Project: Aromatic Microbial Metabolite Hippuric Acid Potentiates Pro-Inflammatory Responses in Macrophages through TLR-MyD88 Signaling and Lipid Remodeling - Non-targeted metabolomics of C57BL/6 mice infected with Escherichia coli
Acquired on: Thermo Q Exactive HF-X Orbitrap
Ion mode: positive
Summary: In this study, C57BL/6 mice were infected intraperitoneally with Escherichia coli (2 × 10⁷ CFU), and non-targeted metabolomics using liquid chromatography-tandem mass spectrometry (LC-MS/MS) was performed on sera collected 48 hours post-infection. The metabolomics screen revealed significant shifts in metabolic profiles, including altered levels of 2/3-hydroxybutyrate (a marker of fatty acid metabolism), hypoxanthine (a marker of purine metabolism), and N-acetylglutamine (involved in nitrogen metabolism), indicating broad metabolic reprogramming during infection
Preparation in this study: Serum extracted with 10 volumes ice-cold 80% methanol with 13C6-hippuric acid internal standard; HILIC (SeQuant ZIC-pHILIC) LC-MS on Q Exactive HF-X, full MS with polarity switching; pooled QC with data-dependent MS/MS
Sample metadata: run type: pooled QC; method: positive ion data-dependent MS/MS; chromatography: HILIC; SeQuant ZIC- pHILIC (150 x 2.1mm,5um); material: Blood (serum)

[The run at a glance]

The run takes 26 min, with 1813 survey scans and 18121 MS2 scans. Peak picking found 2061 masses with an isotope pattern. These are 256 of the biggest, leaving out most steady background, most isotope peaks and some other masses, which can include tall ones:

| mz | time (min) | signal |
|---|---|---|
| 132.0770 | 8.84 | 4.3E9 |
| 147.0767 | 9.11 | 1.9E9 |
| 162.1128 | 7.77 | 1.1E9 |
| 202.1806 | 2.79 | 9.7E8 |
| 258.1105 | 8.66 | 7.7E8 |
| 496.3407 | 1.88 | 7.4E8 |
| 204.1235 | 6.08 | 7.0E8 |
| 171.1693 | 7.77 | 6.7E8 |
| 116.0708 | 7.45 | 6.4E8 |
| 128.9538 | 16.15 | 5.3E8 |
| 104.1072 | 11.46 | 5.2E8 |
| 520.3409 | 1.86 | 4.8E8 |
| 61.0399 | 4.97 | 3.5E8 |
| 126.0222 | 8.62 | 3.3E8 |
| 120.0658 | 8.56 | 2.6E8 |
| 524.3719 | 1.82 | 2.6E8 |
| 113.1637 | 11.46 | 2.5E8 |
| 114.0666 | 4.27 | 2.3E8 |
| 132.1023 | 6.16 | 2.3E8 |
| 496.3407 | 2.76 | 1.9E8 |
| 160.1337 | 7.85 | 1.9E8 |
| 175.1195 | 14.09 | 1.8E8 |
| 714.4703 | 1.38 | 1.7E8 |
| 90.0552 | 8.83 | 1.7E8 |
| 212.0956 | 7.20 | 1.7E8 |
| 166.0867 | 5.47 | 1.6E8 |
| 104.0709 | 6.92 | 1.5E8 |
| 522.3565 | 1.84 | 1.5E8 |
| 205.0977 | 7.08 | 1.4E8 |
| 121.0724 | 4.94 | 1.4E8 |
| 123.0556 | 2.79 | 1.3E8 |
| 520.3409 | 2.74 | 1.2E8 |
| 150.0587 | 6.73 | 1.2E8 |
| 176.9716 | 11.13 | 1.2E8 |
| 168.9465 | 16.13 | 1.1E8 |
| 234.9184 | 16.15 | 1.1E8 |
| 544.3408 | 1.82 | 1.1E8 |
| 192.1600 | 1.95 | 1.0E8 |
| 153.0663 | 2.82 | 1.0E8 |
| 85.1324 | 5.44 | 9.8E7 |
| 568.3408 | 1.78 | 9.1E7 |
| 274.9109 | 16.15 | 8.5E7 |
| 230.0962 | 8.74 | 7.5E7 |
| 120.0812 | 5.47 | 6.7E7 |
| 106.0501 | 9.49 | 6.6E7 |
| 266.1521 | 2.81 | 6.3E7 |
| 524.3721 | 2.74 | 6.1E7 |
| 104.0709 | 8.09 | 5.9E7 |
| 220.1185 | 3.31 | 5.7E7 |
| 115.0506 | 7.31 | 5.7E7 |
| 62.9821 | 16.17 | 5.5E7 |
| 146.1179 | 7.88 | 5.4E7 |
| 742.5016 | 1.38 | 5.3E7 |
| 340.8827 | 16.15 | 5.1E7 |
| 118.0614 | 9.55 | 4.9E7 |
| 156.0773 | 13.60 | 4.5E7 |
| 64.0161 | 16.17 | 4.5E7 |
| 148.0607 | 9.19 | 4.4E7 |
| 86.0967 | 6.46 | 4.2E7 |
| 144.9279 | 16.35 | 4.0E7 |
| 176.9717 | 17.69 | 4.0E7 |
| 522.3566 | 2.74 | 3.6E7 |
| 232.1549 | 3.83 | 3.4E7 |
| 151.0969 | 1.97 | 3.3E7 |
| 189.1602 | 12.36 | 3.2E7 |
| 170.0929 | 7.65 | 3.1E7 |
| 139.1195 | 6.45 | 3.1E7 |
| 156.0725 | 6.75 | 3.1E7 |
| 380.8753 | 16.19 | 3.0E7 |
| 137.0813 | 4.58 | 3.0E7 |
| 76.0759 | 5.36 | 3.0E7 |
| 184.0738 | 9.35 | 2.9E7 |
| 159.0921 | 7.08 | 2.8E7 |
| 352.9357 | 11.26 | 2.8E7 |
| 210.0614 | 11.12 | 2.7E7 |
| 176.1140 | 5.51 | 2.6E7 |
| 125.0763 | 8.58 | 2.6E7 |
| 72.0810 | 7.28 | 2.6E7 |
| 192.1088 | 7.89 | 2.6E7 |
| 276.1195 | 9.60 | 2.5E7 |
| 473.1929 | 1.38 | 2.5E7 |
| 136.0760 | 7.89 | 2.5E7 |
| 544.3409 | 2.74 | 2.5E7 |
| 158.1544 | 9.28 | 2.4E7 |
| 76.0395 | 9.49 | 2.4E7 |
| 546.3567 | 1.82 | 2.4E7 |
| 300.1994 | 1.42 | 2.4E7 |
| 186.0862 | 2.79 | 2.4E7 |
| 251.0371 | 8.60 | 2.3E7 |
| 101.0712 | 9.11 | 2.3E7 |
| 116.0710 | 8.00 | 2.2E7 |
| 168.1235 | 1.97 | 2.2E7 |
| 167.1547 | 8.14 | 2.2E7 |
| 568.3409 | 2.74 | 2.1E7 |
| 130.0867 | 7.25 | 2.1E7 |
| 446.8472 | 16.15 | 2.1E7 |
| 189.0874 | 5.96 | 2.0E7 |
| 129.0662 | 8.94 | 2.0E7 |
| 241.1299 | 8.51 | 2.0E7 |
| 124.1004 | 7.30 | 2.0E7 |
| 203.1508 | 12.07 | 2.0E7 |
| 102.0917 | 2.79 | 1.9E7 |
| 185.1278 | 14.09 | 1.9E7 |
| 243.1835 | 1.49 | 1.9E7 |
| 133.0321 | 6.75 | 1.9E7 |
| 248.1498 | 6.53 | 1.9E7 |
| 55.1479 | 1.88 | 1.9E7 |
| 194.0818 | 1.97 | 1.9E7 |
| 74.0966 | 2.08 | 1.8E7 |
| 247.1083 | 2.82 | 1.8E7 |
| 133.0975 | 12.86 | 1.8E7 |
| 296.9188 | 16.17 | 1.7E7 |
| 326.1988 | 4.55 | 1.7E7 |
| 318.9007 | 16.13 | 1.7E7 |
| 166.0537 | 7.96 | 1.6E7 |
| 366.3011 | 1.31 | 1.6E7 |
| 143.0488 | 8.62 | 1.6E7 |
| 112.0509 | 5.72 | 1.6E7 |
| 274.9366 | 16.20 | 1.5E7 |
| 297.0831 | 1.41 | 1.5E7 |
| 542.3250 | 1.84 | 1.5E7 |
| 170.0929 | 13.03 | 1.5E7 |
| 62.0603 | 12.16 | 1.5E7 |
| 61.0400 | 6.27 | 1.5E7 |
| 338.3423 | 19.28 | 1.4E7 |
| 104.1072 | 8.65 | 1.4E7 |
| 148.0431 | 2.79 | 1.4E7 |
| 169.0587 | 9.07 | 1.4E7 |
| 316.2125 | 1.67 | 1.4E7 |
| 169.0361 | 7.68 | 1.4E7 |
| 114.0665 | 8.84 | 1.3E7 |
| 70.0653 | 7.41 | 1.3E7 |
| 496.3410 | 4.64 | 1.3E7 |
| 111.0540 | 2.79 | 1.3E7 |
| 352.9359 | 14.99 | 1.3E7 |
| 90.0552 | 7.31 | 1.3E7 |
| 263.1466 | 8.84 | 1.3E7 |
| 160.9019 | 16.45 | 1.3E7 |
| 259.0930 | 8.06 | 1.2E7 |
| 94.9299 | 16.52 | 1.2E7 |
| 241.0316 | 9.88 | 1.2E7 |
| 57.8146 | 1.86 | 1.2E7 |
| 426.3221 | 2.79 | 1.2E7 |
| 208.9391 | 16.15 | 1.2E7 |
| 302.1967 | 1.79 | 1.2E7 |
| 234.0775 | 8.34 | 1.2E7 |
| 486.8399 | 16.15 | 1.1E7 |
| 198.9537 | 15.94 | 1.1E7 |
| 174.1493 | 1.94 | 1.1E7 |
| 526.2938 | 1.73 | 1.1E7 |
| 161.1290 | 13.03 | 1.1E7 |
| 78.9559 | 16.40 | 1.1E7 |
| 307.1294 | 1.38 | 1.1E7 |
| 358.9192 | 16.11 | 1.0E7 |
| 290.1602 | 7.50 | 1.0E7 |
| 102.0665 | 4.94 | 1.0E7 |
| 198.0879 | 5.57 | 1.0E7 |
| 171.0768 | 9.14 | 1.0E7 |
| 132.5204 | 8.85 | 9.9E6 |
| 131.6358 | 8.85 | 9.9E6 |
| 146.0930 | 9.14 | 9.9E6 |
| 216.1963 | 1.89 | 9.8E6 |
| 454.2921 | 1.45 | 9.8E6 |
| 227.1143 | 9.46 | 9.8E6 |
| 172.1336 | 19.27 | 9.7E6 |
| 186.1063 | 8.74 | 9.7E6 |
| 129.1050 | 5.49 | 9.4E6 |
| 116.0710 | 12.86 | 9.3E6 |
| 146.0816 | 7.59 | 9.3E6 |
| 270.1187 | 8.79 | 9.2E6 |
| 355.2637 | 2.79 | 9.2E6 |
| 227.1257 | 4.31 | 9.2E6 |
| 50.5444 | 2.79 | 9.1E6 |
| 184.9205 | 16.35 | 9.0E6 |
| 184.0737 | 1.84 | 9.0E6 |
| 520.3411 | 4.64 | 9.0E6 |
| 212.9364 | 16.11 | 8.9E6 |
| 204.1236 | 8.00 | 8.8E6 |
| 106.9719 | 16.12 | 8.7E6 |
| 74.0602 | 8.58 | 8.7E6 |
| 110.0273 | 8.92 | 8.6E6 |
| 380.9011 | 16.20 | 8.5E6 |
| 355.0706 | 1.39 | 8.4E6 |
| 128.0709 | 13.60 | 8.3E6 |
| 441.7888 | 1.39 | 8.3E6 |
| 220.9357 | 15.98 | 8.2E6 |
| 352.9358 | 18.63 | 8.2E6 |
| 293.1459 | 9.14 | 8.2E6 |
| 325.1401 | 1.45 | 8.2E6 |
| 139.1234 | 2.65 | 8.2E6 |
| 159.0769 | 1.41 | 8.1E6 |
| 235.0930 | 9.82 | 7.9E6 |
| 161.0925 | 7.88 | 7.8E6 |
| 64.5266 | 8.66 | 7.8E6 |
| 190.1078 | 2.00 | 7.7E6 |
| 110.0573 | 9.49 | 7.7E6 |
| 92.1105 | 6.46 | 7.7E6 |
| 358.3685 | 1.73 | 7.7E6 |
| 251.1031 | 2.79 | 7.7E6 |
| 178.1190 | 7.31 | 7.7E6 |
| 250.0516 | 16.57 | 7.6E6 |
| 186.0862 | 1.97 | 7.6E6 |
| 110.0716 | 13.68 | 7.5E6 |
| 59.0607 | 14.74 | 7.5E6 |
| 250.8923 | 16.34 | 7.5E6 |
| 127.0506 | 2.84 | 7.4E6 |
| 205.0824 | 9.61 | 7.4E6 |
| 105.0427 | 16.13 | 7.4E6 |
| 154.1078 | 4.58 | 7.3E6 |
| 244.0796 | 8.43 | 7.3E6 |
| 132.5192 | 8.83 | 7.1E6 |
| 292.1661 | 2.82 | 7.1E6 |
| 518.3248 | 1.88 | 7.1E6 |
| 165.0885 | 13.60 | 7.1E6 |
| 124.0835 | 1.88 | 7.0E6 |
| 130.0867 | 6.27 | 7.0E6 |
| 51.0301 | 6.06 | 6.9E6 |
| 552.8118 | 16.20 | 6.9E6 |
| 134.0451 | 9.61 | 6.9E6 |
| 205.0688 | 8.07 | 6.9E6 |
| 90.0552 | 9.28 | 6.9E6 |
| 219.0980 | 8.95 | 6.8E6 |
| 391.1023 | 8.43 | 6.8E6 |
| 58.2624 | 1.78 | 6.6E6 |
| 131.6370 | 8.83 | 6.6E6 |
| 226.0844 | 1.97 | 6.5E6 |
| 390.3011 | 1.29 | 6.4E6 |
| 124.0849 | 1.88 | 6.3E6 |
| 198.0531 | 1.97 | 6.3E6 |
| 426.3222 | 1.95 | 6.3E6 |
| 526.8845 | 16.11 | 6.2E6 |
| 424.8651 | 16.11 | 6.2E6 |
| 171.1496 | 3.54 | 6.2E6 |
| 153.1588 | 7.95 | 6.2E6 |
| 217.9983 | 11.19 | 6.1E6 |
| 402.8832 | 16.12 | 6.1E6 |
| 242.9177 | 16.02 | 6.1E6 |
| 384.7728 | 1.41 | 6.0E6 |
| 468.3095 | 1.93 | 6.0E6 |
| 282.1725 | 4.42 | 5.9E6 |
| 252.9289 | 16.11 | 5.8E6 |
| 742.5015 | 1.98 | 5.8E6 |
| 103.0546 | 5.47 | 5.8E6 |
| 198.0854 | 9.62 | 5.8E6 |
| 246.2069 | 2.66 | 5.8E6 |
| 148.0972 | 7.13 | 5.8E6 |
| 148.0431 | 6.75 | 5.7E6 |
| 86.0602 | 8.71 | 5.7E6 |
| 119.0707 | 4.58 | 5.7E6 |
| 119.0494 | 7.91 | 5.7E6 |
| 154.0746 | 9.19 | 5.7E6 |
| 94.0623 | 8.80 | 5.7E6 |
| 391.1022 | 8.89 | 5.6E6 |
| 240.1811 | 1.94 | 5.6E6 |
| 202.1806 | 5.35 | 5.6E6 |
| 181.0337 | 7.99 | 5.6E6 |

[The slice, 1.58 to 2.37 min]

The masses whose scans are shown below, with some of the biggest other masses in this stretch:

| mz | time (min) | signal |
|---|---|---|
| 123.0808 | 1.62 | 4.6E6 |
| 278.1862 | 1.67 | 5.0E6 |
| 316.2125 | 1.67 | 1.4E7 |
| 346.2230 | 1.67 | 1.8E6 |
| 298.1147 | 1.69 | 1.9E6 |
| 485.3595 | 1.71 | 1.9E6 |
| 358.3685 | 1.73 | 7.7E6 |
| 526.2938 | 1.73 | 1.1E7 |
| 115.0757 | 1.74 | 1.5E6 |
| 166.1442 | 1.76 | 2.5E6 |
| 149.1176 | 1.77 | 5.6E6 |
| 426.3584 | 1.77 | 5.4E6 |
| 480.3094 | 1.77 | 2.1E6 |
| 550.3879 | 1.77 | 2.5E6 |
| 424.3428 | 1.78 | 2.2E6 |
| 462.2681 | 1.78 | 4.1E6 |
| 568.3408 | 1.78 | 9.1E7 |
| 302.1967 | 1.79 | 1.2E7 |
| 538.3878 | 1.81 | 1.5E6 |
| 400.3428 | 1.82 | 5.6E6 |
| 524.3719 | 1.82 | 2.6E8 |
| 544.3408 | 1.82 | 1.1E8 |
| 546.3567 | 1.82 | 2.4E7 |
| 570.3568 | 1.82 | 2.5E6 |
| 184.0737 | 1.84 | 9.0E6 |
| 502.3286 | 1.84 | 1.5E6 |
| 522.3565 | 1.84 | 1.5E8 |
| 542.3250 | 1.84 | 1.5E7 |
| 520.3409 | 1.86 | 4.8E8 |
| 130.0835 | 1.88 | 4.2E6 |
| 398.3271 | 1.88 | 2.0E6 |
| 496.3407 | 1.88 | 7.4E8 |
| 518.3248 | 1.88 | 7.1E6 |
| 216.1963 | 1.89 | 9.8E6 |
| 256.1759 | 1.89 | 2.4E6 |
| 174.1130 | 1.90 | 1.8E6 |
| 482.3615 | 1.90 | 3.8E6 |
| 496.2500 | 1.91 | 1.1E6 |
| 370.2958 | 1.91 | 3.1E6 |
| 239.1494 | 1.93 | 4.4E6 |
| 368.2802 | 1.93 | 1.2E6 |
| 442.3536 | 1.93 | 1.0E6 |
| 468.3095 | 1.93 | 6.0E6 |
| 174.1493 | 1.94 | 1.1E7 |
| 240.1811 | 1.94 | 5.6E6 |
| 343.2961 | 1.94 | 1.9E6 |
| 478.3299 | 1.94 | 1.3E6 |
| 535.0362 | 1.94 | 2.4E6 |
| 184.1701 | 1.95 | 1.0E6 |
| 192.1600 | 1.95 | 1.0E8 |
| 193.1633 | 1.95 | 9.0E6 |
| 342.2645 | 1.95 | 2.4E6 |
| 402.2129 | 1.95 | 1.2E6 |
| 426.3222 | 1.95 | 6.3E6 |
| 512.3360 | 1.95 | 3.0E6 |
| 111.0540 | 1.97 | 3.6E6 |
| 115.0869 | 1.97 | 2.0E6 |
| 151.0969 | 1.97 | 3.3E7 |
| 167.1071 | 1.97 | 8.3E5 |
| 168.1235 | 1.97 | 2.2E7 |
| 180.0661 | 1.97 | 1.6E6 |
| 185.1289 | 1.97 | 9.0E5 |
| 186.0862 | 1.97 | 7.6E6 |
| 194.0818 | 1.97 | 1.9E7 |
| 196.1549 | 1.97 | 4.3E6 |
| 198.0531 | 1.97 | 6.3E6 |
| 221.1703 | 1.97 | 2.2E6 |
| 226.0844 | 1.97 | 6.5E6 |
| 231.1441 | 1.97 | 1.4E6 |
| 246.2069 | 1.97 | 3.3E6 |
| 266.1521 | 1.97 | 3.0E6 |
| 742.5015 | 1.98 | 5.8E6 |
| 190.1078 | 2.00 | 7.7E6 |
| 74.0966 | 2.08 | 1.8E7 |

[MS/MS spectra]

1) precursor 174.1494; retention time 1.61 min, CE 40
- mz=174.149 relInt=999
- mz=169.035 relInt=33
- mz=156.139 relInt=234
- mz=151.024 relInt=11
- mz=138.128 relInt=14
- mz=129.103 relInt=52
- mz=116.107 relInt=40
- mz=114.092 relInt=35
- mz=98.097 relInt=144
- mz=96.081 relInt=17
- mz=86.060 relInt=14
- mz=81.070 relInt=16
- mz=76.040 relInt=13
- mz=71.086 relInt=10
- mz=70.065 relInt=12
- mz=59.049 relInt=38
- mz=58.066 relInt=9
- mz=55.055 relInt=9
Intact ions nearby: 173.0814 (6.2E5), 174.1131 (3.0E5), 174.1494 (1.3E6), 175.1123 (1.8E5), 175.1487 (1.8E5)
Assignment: The ion is C9H20NO2+. Confidence 1.00.
Peaks: m/z 174.149 precursor; m/z 156.139 C9H18NO+ (H2O lost); m/z 138.128 C9H16N+ (2 H2O lost); m/z 116.107 C6H14NO+ (C3H6O lost); m/z 114.092 C6H12NO+ (C3H8O lost); m/z 98.097 C6H12N+ (C3H8O2 lost); m/z 96.081 C6H10N+; m/z 86.060 C4H8NO+ (C5H12O lost); m/z 81.070 C6H9+; m/z 76.040 C2H6NO2+ (C7H14 lost); m/z 71.086 C5H11+; m/z 70.065 C4H8N+; m/z 59.049 C3H7O+; m/z 55.055 C4H7+

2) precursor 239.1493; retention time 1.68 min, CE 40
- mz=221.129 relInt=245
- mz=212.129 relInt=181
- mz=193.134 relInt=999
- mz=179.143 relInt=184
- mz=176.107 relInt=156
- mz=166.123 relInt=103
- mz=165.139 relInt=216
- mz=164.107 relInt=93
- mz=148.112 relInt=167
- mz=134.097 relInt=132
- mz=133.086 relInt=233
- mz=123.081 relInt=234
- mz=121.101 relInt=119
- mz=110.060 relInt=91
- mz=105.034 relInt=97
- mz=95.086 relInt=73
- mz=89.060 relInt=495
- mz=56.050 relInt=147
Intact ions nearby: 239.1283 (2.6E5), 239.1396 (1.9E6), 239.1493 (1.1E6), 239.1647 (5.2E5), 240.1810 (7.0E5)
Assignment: Small ions: 166.123 C10H16NO+, 165.139 C10H17N2+, 164.107 C10H14NO+, 134.097 C9H12N+, 133.086 C6H13O3+, 110.060 C6H8NO+, 89.060 C4H9O2+, 56.050 C3H6N+. Formula: undetermined. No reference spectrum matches. The spectrum may be mixed.

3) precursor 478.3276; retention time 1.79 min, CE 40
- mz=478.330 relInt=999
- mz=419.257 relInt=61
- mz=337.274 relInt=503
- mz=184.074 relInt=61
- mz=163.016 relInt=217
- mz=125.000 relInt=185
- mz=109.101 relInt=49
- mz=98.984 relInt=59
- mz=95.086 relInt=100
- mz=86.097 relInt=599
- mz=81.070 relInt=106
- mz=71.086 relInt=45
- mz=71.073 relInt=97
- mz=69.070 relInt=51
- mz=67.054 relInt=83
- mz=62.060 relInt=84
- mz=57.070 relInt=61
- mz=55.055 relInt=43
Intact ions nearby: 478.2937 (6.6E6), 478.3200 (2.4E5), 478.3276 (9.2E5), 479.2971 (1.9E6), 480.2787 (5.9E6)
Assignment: Likely the lipid LPC 16:0 (C24H50NO7P, [M+H-H2O]+). Confidence 0.79. The spectrum may be mixed.
Peaks: m/z 478.330 precursor; m/z 419.257 C21H40O6P+ (C3H9N lost); m/z 337.274 C21H37O3+; m/z 184.074 C5H15NO4P+; m/z 163.016 C5H8O4P+; m/z 125.000 C2H6O4P+; m/z 109.101 C8H13+; m/z 98.984 H4O4P+; m/z 95.086 C7H11+; m/z 86.097 C5H12N+; m/z 81.070 C6H9+; m/z 71.086 C5H11+; m/z 69.070 C5H9+; m/z 67.054 C5H7+; m/z 62.060 C2H8NO+; m/z 57.070 C4H9+; m/z 55.055 C4H7+

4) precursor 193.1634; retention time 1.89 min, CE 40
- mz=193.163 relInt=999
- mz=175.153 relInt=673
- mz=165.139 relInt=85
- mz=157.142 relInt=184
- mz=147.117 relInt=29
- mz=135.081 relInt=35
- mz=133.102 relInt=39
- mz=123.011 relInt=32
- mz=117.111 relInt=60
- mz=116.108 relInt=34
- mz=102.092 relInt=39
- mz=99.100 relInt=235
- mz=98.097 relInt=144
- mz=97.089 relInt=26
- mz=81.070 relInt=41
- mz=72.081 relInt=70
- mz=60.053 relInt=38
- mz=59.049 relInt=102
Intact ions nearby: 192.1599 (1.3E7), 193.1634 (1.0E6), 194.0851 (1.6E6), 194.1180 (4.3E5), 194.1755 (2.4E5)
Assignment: The ion is C9H22NO3+. What was isolated is the M+1 isotope of that ion.

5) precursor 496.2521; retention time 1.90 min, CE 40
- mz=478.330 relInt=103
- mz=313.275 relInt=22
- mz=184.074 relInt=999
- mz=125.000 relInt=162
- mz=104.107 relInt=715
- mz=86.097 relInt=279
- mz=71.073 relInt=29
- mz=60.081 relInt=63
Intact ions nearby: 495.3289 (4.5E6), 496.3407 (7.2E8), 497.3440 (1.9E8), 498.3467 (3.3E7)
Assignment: Small ions: 104.107 C5H14NO+, 86.097 C5H12N+, 60.081 C3H10N+. Ranked ion formulas (unconfirmed): C23H39NNaO9+ 0.31. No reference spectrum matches. The spectrum may be mixed.

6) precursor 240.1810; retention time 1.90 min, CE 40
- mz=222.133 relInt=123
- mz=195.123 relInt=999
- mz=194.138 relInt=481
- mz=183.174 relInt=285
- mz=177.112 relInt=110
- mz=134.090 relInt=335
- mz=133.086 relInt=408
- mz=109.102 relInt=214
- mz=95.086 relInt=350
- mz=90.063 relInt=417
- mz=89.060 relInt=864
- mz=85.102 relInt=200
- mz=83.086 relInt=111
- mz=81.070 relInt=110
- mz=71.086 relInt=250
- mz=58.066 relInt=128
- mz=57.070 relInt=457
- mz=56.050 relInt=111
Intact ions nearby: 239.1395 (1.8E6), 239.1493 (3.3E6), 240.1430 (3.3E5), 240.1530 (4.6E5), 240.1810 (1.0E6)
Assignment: Ion formula probably C10H26NO5+. The call may need more than this one scan. Confidence 0.82. The spectrum may be mixed.
Candidates for C10H22O5 [M+NH4]+, with the chance of each: 0.36 3,6,9,12-Tetraoxatetradecan-1-ol, CCOCCOCCOCCOCCO; 0.64 other
Peaks: m/z 195.123 C8H19O5+ (C2H7N lost); m/z 177.112 C8H17O4+; m/z 109.102 C8H13+; m/z 95.086 C7H11+; m/z 89.060 C4H9O2+; m/z 85.102 C6H13+; m/z 83.086 C6H11+; m/z 81.070 C6H9+; m/z 71.086 C5H11+; m/z 57.070 C4H9+

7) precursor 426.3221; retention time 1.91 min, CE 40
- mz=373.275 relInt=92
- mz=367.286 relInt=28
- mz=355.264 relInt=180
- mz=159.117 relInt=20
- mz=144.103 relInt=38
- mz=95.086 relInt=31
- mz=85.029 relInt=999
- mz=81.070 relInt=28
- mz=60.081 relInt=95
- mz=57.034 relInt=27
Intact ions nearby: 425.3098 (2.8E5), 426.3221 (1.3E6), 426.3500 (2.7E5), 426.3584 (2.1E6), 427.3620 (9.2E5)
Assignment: Ion formula probably C24H44NO5+. Confidence 0.62. The spectrum may be mixed.
Peaks: m/z 373.275 C24H37O3+ (2 H2O + NH3 lost); m/z 355.264 C24H35O2+; m/z 85.029 C4H5O2+; m/z 60.081 C3H10N+

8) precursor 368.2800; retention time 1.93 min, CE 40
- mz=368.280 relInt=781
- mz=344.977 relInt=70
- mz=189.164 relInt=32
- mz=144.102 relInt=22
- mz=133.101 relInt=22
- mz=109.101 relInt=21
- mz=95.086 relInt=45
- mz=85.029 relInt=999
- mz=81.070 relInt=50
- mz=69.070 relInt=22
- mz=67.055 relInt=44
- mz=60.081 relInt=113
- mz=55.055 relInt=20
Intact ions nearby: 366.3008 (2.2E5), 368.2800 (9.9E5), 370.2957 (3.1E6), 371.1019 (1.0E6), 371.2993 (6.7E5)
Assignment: The ion is C21H38NO4+. Confidence 1.00. Likely class: Fatty Acyls.
Peaks: m/z 368.280 precursor; m/z 95.086 C7H11+; m/z 85.029 C4H5O2+; m/z 81.070 C6H9+; m/z 67.055 C5H7+; m/z 60.081 C3H10N+

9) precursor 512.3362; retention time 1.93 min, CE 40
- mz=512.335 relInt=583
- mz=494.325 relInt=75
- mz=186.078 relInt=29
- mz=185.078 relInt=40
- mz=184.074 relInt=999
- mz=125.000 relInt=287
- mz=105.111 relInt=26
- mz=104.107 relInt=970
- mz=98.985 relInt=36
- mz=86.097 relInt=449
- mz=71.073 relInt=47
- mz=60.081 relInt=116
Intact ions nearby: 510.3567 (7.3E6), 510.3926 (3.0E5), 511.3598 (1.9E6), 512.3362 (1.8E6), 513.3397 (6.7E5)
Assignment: Tentatively the lipid LPC 16:0;O (C24H50NO8P, [M+H]+). Confidence 0.99.
Peaks: m/z 512.335 precursor; m/z 494.325 C24H49NO7P+ (H2O lost); m/z 184.074 C5H15NO4P+; m/z 125.000 C2H6O4P+; m/z 104.107 C5H14NO+; m/z 86.097 C5H12N+; m/z 60.081 C3H10N+

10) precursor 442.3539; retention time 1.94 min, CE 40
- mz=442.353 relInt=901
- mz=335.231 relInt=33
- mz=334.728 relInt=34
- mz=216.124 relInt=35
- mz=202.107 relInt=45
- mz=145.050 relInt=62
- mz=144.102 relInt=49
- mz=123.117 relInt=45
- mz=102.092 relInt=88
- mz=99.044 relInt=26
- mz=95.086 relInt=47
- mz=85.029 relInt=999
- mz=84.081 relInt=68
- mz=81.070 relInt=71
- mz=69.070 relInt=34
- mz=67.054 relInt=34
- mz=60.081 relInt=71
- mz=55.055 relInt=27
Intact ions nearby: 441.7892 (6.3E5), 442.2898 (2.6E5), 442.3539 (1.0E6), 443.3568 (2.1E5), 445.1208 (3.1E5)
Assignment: acylcarnitine; CAR 18:1;O; C25H47NO5; [M+H]+.
Peaks: m/z 442.353 precursor; m/z 202.107 C9H16NO4+; m/z 145.050 C6H9O4+; m/z 144.102 C7H14NO2+; m/z 123.117 C9H15+; m/z 102.092 C5H12NO+; m/z 95.086 C7H11+; m/z 85.029 C4H5O2+; m/z 84.081 C5H10N+; m/z 81.070 C6H9+; m/z 60.081 C3H10N+

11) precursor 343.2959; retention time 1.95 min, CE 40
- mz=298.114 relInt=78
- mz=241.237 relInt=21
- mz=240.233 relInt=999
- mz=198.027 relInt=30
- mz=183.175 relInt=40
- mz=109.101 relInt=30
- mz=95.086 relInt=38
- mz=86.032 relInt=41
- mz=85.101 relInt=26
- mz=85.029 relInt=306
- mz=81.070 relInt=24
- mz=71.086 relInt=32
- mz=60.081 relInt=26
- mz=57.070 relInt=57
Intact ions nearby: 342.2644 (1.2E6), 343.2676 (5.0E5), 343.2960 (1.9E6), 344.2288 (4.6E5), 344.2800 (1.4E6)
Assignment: [M+H]+ of C19H38N2O3. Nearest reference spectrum Lauramidopropyl betaine, CCCCCCCCCCCC(=O)NCCC[N+](C)(C)CC(=O)[O-]; the fit is partial, so an isomer is as likely. Branching and double-bond position are not determined by this spectrum.
Peaks: m/z 240.233 C15H30NO+; m/z 183.175 C12H23O+; m/z 109.101 C8H13+; m/z 95.086 C7H11+; m/z 85.101 C6H13+; m/z 81.070 C6H9+; m/z 71.086 C5H11+; m/z 57.070 C4H9+

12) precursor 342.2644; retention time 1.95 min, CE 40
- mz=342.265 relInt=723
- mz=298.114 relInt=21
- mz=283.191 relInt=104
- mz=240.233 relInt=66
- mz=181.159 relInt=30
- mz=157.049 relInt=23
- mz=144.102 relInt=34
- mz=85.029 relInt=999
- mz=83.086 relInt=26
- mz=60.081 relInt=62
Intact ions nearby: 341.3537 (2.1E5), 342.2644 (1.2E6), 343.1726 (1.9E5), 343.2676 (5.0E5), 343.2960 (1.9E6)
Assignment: [M+H]+ of CAR 12:1, C19H35NO4 (rule-based lipid annotation).
Peaks: m/z 342.265 precursor; m/z 283.191 C16H27O4+ (C3H9N lost); m/z 240.233 C15H30NO+; m/z 85.029 C4H5O2+; m/z 60.081 C3H10N+

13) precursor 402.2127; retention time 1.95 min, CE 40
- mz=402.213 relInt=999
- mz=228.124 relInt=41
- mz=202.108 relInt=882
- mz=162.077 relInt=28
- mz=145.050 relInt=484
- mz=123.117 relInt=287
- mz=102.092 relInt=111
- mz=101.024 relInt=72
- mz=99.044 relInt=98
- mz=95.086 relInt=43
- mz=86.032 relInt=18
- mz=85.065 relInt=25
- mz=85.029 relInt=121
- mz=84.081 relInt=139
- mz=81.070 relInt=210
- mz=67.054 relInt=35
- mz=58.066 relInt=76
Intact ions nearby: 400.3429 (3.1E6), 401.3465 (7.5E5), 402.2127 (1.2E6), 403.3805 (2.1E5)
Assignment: Ion C19H32NO8+, likely [M+H]+ of C19H31NO8; structure open. Confidence 0.95. Likely class: Carboxylic acids and derivatives.
Candidates for C19H31NO8 [M+H]+, with the chance of each: 0.22 CC1(C)CC(OC(=O)CCC(=O)O)CC(C)(C)N1CCOC(=O)CCC(=O)O (in silico); 0.78 other
Peaks: m/z 402.213 precursor; m/z 228.124 C11H18NO4+; m/z 202.108 C9H16NO4+; m/z 145.050 C6H9O4+; m/z 123.117 C9H15+; m/z 102.092 C5H12NO+; m/z 101.024 C4H5O3+; m/z 99.044 C5H7O2+; m/z 95.086 C7H11+; m/z 85.029 C4H5O2+; m/z 84.081 C5H10N+; m/z 81.070 C6H9+; m/z 58.066 C3H8N+

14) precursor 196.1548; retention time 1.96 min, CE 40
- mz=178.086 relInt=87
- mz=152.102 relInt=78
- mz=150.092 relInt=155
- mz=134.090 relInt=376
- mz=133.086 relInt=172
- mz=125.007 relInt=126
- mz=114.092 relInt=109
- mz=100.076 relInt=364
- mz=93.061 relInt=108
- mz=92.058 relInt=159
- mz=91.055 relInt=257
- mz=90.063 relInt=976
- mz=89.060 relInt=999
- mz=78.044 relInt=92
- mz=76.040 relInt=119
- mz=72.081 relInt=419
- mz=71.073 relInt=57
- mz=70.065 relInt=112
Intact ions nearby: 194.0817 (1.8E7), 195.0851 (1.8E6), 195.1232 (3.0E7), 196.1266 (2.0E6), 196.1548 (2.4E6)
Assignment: Ion formula probably C8H22NO4+. The call may need more than this one scan. Confidence 0.76.
Peaks: m/z 133.086 C6H13O3+; m/z 91.055 C7H7+; m/z 89.060 C4H9O2+

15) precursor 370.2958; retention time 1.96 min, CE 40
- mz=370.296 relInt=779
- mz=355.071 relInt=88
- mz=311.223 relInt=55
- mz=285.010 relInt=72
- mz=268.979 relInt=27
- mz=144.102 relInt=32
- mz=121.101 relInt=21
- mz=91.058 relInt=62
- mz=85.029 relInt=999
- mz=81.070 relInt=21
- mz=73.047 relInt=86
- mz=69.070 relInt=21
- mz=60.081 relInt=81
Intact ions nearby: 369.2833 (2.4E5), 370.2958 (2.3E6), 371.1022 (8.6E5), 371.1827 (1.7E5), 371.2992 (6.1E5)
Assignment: Lipid: CAR 14:1 (C21H39NO4, [M+H]+).
Peaks: m/z 370.296 precursor; m/z 311.223 C18H31O4+ (C3H9N lost); m/z 85.029 C4H5O2+; m/z 60.081 C3H10N+

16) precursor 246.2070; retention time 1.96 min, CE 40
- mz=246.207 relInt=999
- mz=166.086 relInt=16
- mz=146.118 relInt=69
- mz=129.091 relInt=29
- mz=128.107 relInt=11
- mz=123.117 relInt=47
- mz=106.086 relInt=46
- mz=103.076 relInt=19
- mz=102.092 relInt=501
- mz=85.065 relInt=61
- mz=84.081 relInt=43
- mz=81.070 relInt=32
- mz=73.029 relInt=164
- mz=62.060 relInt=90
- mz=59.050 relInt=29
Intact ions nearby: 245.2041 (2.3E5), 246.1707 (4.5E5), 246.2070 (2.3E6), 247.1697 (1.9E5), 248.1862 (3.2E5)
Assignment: The ion is C13H28NO3+. Confidence 0.98.
Peaks: m/z 246.207 precursor; m/z 146.118 C7H16NO2+; m/z 129.091 C7H13O2+; m/z 123.117 C9H15+; m/z 106.086 C4H12NO2+; m/z 102.092 C5H12NO+; m/z 85.065 C5H9O+; m/z 84.081 C5H10N+; m/z 81.070 C6H9+; m/z 73.029 C3H5O2+; m/z 62.060 C2H8NO+; m/z 59.050 C3H7O+

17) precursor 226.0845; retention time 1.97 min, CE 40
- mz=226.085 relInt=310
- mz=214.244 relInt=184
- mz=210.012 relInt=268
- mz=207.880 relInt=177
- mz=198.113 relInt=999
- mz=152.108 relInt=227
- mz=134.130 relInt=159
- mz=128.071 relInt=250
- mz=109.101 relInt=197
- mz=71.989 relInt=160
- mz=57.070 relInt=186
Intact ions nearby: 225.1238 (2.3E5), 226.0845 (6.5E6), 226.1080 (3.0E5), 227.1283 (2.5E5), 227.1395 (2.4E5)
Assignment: Small ions: 128.071 C6H10NO2+, 57.070 C4H9+. Formula: undetermined. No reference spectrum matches.

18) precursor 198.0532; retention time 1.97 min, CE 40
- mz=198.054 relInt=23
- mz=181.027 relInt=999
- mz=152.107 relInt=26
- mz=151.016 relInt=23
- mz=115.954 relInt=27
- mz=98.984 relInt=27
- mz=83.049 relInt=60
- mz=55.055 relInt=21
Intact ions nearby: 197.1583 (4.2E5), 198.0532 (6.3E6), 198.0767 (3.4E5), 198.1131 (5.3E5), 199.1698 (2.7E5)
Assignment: The ion is C5H13NO5P+. Confidence 0.99.
Candidates for C5H9O5P [M+NH4]+, with the chance of each: 0.22 O=P12OCC(CO)(CO1)CO2; 0.78 other
Peaks: m/z 198.054 precursor; m/z 181.027 C5H10O5P+ (NH3 lost); m/z 83.049 C5H7O+

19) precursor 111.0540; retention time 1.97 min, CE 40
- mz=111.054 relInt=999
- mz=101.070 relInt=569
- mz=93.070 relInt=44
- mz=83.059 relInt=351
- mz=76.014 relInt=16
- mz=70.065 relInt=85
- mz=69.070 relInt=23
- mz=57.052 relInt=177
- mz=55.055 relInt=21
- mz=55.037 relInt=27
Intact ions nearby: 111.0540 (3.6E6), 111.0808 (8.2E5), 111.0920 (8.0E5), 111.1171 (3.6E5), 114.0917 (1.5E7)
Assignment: Precursor loses CO to 83.059. Formula: undetermined. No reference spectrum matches.

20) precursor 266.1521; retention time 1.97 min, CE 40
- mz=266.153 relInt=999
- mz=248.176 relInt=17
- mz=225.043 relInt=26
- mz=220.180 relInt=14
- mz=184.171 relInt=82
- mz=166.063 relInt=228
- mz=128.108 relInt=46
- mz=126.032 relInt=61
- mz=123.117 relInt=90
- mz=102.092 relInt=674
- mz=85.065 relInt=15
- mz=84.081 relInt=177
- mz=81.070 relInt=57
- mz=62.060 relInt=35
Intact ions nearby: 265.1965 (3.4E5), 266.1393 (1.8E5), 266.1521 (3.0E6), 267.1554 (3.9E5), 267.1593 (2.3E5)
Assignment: Small ions: 128.108 C7H14NO+, 123.117 C9H15+, 102.092 C5H12NO+, 84.081 C5H10N+, 81.070 C6H9+, 62.060 C2H8NO+. Ranked ion formulas (unconfirmed): C11H25NO4P+ 0.32. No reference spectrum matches.

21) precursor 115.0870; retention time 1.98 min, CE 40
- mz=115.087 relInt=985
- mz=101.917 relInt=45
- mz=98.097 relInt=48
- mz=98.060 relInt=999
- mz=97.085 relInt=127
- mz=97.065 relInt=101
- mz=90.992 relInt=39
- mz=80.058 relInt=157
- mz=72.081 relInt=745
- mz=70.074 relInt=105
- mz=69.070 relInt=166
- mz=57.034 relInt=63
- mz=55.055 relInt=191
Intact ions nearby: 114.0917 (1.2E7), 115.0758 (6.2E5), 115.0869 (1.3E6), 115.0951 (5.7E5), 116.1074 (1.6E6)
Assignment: Precursor loses NH3 to 98.060, HNCO to 72.081. Ranked ion formulas (unconfirmed): C5H11N2O+ 0.91. If right, neutral C5H10N2O, [M+H]+. Assuming C5H11N2O+: assigned ions: 98.060 C5H8NO+, 72.081 C4H10N+, 57.034 C3H5O+, 55.055 C4H7+. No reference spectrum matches. The spectrum may be mixed.

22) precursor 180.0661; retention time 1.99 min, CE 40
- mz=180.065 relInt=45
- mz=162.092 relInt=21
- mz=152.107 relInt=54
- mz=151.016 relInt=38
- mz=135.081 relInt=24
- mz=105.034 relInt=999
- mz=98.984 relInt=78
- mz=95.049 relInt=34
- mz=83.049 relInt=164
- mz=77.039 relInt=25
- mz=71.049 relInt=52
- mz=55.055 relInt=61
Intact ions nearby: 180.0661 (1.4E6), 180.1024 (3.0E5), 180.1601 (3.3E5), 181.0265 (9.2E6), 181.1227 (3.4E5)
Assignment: The ion is C9H10NO3+. Confidence 0.99. Likely class: Benzene and substituted derivatives.
Peaks: m/z 180.065 precursor; m/z 105.034 C7H5O+ (C2H5NO2 lost); m/z 83.049 C5H7O+ (C4H3NO2 lost); m/z 71.049 C4H7O+; m/z 55.055 C4H7+

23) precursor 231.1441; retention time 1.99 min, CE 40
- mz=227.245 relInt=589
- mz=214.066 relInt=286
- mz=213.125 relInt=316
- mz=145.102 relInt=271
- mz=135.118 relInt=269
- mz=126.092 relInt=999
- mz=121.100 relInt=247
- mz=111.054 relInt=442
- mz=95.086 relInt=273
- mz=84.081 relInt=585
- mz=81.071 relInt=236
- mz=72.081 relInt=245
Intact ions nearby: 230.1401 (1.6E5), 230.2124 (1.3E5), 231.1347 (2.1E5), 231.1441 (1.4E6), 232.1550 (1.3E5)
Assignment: Small ions: 126.092 C7H12NO+, 84.081 C5H10N+, 81.071 C6H9+, 72.081 C4H10N+. Formula: undetermined. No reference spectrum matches.

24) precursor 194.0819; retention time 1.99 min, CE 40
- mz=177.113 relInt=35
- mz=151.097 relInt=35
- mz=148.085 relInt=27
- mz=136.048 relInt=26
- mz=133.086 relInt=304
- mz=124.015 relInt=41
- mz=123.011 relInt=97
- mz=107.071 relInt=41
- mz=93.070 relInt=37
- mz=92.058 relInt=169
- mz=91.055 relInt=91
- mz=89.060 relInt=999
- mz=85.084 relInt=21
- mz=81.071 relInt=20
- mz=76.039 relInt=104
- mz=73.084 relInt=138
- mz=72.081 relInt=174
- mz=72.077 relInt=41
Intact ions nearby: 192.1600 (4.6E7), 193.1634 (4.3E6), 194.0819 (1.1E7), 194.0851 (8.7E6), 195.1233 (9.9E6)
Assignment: Ion formula probably C10H12NO3+. Confidence 0.76.
Peaks: m/z 91.055 C7H7+; m/z 89.060 C4H9O2+; m/z 76.039 C2H6NO2+

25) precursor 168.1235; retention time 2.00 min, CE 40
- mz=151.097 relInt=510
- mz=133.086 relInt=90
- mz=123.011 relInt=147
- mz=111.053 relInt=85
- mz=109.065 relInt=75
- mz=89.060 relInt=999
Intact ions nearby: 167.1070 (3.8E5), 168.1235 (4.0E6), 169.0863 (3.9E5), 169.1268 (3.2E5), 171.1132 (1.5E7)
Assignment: Tentatively Triethylene glycol, OCCOCCOCCO or a related isomer (C6H14O4, [M+NH4]+). Confidence 0.52. Likely class: Organooxygen compounds.
Candidates for C6H14O4 [M+NH4]+, with the chance of each: 0.48 Triethylene glycol, OCCOCCOCCO; 0.52 other
Peaks: m/z 151.097 C6H15O4+ (NH3 lost); m/z 133.086 C6H13O3+ (H2O + NH3 lost); m/z 89.060 C4H9O2+

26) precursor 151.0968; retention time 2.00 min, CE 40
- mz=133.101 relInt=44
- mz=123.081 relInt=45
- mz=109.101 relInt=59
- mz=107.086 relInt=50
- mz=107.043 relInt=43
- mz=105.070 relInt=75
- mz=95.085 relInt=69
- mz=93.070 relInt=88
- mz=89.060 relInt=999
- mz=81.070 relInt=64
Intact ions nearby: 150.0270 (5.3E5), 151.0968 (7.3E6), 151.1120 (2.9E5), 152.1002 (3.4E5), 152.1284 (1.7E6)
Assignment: Elutes with scan 25, and together they fit one molecule, C6H14O4, as [M+NH4]+ there and [M+H]+ here. Tentatively Triethylene glycol, OCCOCCOCCO or a related isomer (C6H14O4, [M+H]+). Confidence 0.51. Likely class: Organooxygen compounds.
Candidates for C6H14O4 [M+H]+, with the chance of each: 0.46 Triethylene glycol, OCCOCCOCCO; 0.54 other
Peaks: m/z 89.060 C4H9O2+ (C2H6O2 lost)

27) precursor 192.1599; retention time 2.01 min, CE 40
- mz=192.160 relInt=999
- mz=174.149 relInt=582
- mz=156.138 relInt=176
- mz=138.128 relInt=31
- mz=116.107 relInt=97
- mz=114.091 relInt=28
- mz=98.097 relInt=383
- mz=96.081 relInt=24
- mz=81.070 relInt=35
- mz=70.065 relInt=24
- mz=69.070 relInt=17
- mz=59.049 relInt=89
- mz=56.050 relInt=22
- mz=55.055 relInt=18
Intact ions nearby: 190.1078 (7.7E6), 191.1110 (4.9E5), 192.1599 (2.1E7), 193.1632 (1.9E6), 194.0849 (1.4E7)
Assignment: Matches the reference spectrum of Triisopropanolamine. Formula C9H21NO3, ion [M+H]+, structure CC(O)CN(CC(C)O)CC(C)O.
Peaks: m/z 192.160 precursor; m/z 174.149 C9H20NO2+ (H2O lost); m/z 156.138 C9H18NO+ (2 H2O lost); m/z 138.128 C9H16N+ (3 H2O lost); m/z 116.107 C6H14NO+ (C3H8O2 lost); m/z 114.091 C6H12NO+; m/z 98.097 C6H12N+; m/z 96.081 C6H10N+; m/z 81.070 C6H9+; m/z 59.049 C3H7O+

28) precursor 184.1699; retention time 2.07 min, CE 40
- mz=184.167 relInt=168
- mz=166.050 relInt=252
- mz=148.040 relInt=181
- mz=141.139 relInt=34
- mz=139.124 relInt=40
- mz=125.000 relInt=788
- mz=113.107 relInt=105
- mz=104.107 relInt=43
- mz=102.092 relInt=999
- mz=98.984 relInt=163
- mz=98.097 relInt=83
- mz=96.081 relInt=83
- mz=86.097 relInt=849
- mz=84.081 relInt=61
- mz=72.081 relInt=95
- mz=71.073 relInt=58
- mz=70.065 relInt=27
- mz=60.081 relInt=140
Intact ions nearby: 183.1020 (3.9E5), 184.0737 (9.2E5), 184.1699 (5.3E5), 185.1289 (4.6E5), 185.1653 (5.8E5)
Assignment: The ion is C11H22NO+. Confidence 0.94.
Peaks: m/z 104.107 C5H14NO+ (C6H8 lost); m/z 102.092 C5H12NO+ (C6H10 lost); m/z 98.097 C6H12N+ (C5H10O lost); m/z 96.081 C6H10N+ (C5H12O lost); m/z 86.097 C5H12N+ (C6H10O lost); m/z 84.081 C5H10N+; m/z 72.081 C4H10N+; m/z 60.081 C3H10N+

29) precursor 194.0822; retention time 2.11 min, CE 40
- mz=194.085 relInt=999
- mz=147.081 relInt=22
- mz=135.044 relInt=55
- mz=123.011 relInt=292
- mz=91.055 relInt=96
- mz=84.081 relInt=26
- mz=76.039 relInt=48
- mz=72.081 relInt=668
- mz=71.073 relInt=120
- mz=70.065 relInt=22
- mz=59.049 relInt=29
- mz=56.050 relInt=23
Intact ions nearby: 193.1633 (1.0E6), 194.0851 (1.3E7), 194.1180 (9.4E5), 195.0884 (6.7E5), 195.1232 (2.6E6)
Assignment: Small ions: 91.055 C7H7+, 76.039 C2H6NO2+, 72.081 C4H10N+. Formula: undetermined. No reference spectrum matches.

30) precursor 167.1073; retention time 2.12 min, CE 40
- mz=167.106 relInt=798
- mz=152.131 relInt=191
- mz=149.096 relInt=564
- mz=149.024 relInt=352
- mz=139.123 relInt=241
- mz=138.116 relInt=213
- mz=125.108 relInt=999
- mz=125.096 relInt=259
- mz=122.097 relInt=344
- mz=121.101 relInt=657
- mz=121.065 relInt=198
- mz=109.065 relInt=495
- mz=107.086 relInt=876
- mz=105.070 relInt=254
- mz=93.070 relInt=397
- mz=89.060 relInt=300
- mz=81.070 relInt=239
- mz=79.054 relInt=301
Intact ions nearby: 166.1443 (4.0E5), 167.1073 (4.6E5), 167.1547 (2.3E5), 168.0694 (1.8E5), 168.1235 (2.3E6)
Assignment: Precursor loses H2O to 149.096, CH2O2 to 121.101, C2H4O2 to 107.086, C6H6 to 89.060. Small ions: 149.096 C10H13O+, 125.108 C7H13N2+, 125.096 C8H13O+, 122.097 C8H12N+, 121.101 C9H13+, 121.065 C8H9O+, 109.065 C7H9O+, 107.086 C8H11+, 105.070 C8H9+, 93.070 C7H9+, 89.060 C4H9O2+, 81.070 C6H9+, 79.054 C6H7+. Formula: undetermined. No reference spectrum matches.

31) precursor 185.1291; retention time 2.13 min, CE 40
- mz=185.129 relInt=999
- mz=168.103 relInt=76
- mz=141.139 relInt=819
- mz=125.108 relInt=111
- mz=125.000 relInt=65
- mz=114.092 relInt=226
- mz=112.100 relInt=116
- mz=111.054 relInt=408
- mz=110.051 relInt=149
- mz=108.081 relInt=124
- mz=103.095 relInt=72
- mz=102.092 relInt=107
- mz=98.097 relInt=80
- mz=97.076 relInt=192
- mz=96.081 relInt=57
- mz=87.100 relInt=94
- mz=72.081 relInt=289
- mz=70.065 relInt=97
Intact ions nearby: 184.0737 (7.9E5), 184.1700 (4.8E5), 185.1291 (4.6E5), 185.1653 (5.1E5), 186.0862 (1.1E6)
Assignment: The ion is C9H17N2O2+. Confidence 0.95.
Peaks: m/z 185.129 precursor; m/z 168.103 C9H14NO2+ (NH3 lost); m/z 141.139 C8H17N2+ (CO2 lost); m/z 125.108 C7H13N2+ (C2H4O2 lost); m/z 114.092 C6H12NO+ (C3H5NO lost); m/z 108.081 C7H10N+ (C2H7NO2 lost); m/z 102.092 C5H12NO+ (C4H5NO lost); m/z 98.097 C6H12N+ (C3H5NO2 lost); m/z 97.076 C5H9N2+ (C4H8O2 lost); m/z 96.081 C6H10N+ (C3H7NO2 lost); m/z 72.081 C4H10N+; m/z 70.065 C4H8N+

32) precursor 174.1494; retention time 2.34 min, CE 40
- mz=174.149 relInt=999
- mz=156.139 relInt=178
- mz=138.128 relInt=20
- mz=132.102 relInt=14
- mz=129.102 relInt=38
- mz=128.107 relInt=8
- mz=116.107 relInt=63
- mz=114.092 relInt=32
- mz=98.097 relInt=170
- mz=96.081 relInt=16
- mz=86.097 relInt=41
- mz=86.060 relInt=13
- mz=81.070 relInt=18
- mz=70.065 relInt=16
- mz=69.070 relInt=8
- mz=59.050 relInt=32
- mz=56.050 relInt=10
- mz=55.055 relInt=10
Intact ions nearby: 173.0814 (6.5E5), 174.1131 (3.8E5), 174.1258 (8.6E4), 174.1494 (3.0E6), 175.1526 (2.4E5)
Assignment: This mass peaks at the same time as that of scan 27, and together they fit one molecule, C9H21NO3, as [M+H]+ there and [M+H-H2O]+ here. So this ion is probably C9H20NO2+.
Peaks: m/z 174.149 precursor; m/z 156.139 C9H18NO+ (H2O lost); m/z 138.128 C9H16N+ (2 H2O lost); m/z 132.102 C6H14NO2+ (C3H6 lost); m/z 128.107 C7H14NO+ (C2H6O lost); m/z 116.107 C6H14NO+ (C3H6O lost); m/z 114.092 C6H12NO+ (C3H8O lost); m/z 98.097 C6H12N+ (C3H8O2 lost); m/z 96.081 C6H10N+; m/z 86.097 C5H12N+ (C4H8O2 lost); m/z 86.060 C4H8NO+ (C5H12O lost); m/z 81.070 C6H9+; m/z 70.065 C4H8N+; m/z 69.070 C5H9+; m/z 59.050 C3H7O+; m/z 56.050 C3H6N+; m/z 55.055 C4H7+

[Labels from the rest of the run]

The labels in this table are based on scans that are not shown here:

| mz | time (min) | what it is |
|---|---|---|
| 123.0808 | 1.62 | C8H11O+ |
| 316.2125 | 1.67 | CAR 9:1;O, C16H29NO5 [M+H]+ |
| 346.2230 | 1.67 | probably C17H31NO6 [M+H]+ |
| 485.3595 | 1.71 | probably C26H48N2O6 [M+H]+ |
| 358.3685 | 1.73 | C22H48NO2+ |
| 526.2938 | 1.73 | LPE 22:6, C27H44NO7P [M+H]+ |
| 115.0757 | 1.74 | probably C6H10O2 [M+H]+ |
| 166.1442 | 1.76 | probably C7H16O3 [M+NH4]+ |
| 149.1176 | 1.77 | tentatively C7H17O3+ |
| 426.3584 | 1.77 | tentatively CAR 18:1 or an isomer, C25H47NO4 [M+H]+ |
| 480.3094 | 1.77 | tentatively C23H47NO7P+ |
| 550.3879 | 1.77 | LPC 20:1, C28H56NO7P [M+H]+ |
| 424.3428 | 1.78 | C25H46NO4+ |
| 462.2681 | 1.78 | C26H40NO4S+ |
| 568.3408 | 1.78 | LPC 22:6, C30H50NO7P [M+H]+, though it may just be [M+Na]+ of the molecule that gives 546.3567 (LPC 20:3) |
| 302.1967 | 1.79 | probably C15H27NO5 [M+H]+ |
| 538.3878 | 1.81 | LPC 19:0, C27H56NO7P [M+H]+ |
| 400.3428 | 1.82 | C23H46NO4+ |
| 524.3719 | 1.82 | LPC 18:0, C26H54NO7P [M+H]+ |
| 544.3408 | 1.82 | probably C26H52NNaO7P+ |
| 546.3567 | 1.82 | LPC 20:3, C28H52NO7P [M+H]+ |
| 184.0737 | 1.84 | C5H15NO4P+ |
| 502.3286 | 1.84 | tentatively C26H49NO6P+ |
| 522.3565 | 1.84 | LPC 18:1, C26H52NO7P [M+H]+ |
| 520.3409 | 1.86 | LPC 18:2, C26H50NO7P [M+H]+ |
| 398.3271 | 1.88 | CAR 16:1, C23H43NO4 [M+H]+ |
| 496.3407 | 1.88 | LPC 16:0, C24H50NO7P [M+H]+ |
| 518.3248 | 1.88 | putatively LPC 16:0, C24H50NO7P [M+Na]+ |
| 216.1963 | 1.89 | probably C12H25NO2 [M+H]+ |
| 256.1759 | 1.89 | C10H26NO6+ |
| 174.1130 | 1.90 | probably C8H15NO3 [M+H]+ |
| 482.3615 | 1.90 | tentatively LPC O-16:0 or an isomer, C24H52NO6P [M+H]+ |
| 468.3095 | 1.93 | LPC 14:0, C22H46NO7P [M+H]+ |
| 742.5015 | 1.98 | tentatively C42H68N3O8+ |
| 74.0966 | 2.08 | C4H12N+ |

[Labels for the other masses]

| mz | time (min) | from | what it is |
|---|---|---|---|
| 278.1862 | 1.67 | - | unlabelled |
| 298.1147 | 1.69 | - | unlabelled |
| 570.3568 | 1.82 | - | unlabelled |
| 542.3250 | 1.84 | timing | probably [M+Na]+ of the molecule that gives 520.3409 (LPC 18:2) |
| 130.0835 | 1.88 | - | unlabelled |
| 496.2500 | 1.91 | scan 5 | unlabelled |
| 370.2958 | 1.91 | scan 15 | CAR 14:1, C21H39NO4 [M+H]+ |
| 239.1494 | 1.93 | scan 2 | unlabelled |
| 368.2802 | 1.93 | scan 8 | C21H38NO4+ |
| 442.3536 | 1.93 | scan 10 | CAR 18:1;O, C25H47NO5 [M+H]+ |
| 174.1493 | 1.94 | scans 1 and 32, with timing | probably [M+H-H2O]+ of the molecule that gives 192.1600 (putatively Triisopropanolamine), usually a lab contaminant |
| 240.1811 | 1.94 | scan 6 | tentatively C10H26NO5+ (the spectrum may be mixed) |
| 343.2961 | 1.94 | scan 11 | tentatively Lauramidopropyl betaine or an isomer, C19H38N2O3 [M+H]+, usually a lab contaminant |
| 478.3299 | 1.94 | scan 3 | likely LPC 16:0, C24H50NO7P [M+H-H2O]+ (the spectrum may be mixed) |
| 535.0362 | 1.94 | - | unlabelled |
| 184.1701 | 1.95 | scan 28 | C11H22NO+, in a PEG-type series, so probably a contaminant |
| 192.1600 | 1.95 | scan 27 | putatively Triisopropanolamine, C9H21NO3 [M+H]+, usually a lab contaminant |
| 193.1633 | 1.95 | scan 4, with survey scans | probably an isotope peak of 192.1600 |
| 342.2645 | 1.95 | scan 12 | CAR 12:1, C19H35NO4 [M+H]+ |
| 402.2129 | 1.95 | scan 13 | probably C19H31NO8 [M+H]+ |
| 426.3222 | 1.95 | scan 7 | tentatively C24H44NO5+ (the spectrum may be mixed) |
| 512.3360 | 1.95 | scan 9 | tentatively LPC 16:0;O, C24H50NO8P [M+H]+ |
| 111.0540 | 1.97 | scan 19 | unlabelled |
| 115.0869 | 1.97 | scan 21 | unlabelled |
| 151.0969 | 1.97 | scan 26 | tentatively Triethylene glycol or an isomer, C6H14O4 [M+H]+, usually a lab contaminant |
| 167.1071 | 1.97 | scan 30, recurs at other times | unlabelled (perhaps background, or a peak's tail) |
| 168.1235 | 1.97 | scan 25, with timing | probably [M+NH4]+ of the molecule that gives 151.0969 (tentatively Triethylene glycol or an isomer), usually a lab contaminant |
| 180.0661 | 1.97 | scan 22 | C9H10NO3+ |
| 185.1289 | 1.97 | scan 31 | C9H17N2O2+ |
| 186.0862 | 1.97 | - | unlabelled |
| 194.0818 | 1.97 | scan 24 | tentatively C10H12NO3+ |
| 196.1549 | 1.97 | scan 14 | tentatively C8H22NO4+ |
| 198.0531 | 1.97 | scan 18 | C5H13NO5P+ |
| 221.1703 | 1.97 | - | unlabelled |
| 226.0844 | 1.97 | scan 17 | unlabelled |
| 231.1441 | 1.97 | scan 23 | unlabelled |
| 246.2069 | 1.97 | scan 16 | C13H28NO3+ |
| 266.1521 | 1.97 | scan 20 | unlabelled |
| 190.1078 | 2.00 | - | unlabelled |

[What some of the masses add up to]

- At 1.86 min, 2 masses probably come from one molecule, LPC 18:2 (C26H50NO7P): 520.3409 [M+H]+ and 542.3250 [M+Na]+.
- At 1.95 min, 2 masses probably come from one molecule, putatively Triisopropanolamine (C9H21NO3), usually a lab contaminant: 192.1600 [M+H]+ and 174.1493 [M+H-H2O]+.
- At 1.97 min, 2 masses probably come from one molecule, tentatively Triethylene glycol or an isomer (C6H14O4), usually a lab contaminant: 151.0969 [M+H]+ and 168.1235 [M+NH4]+.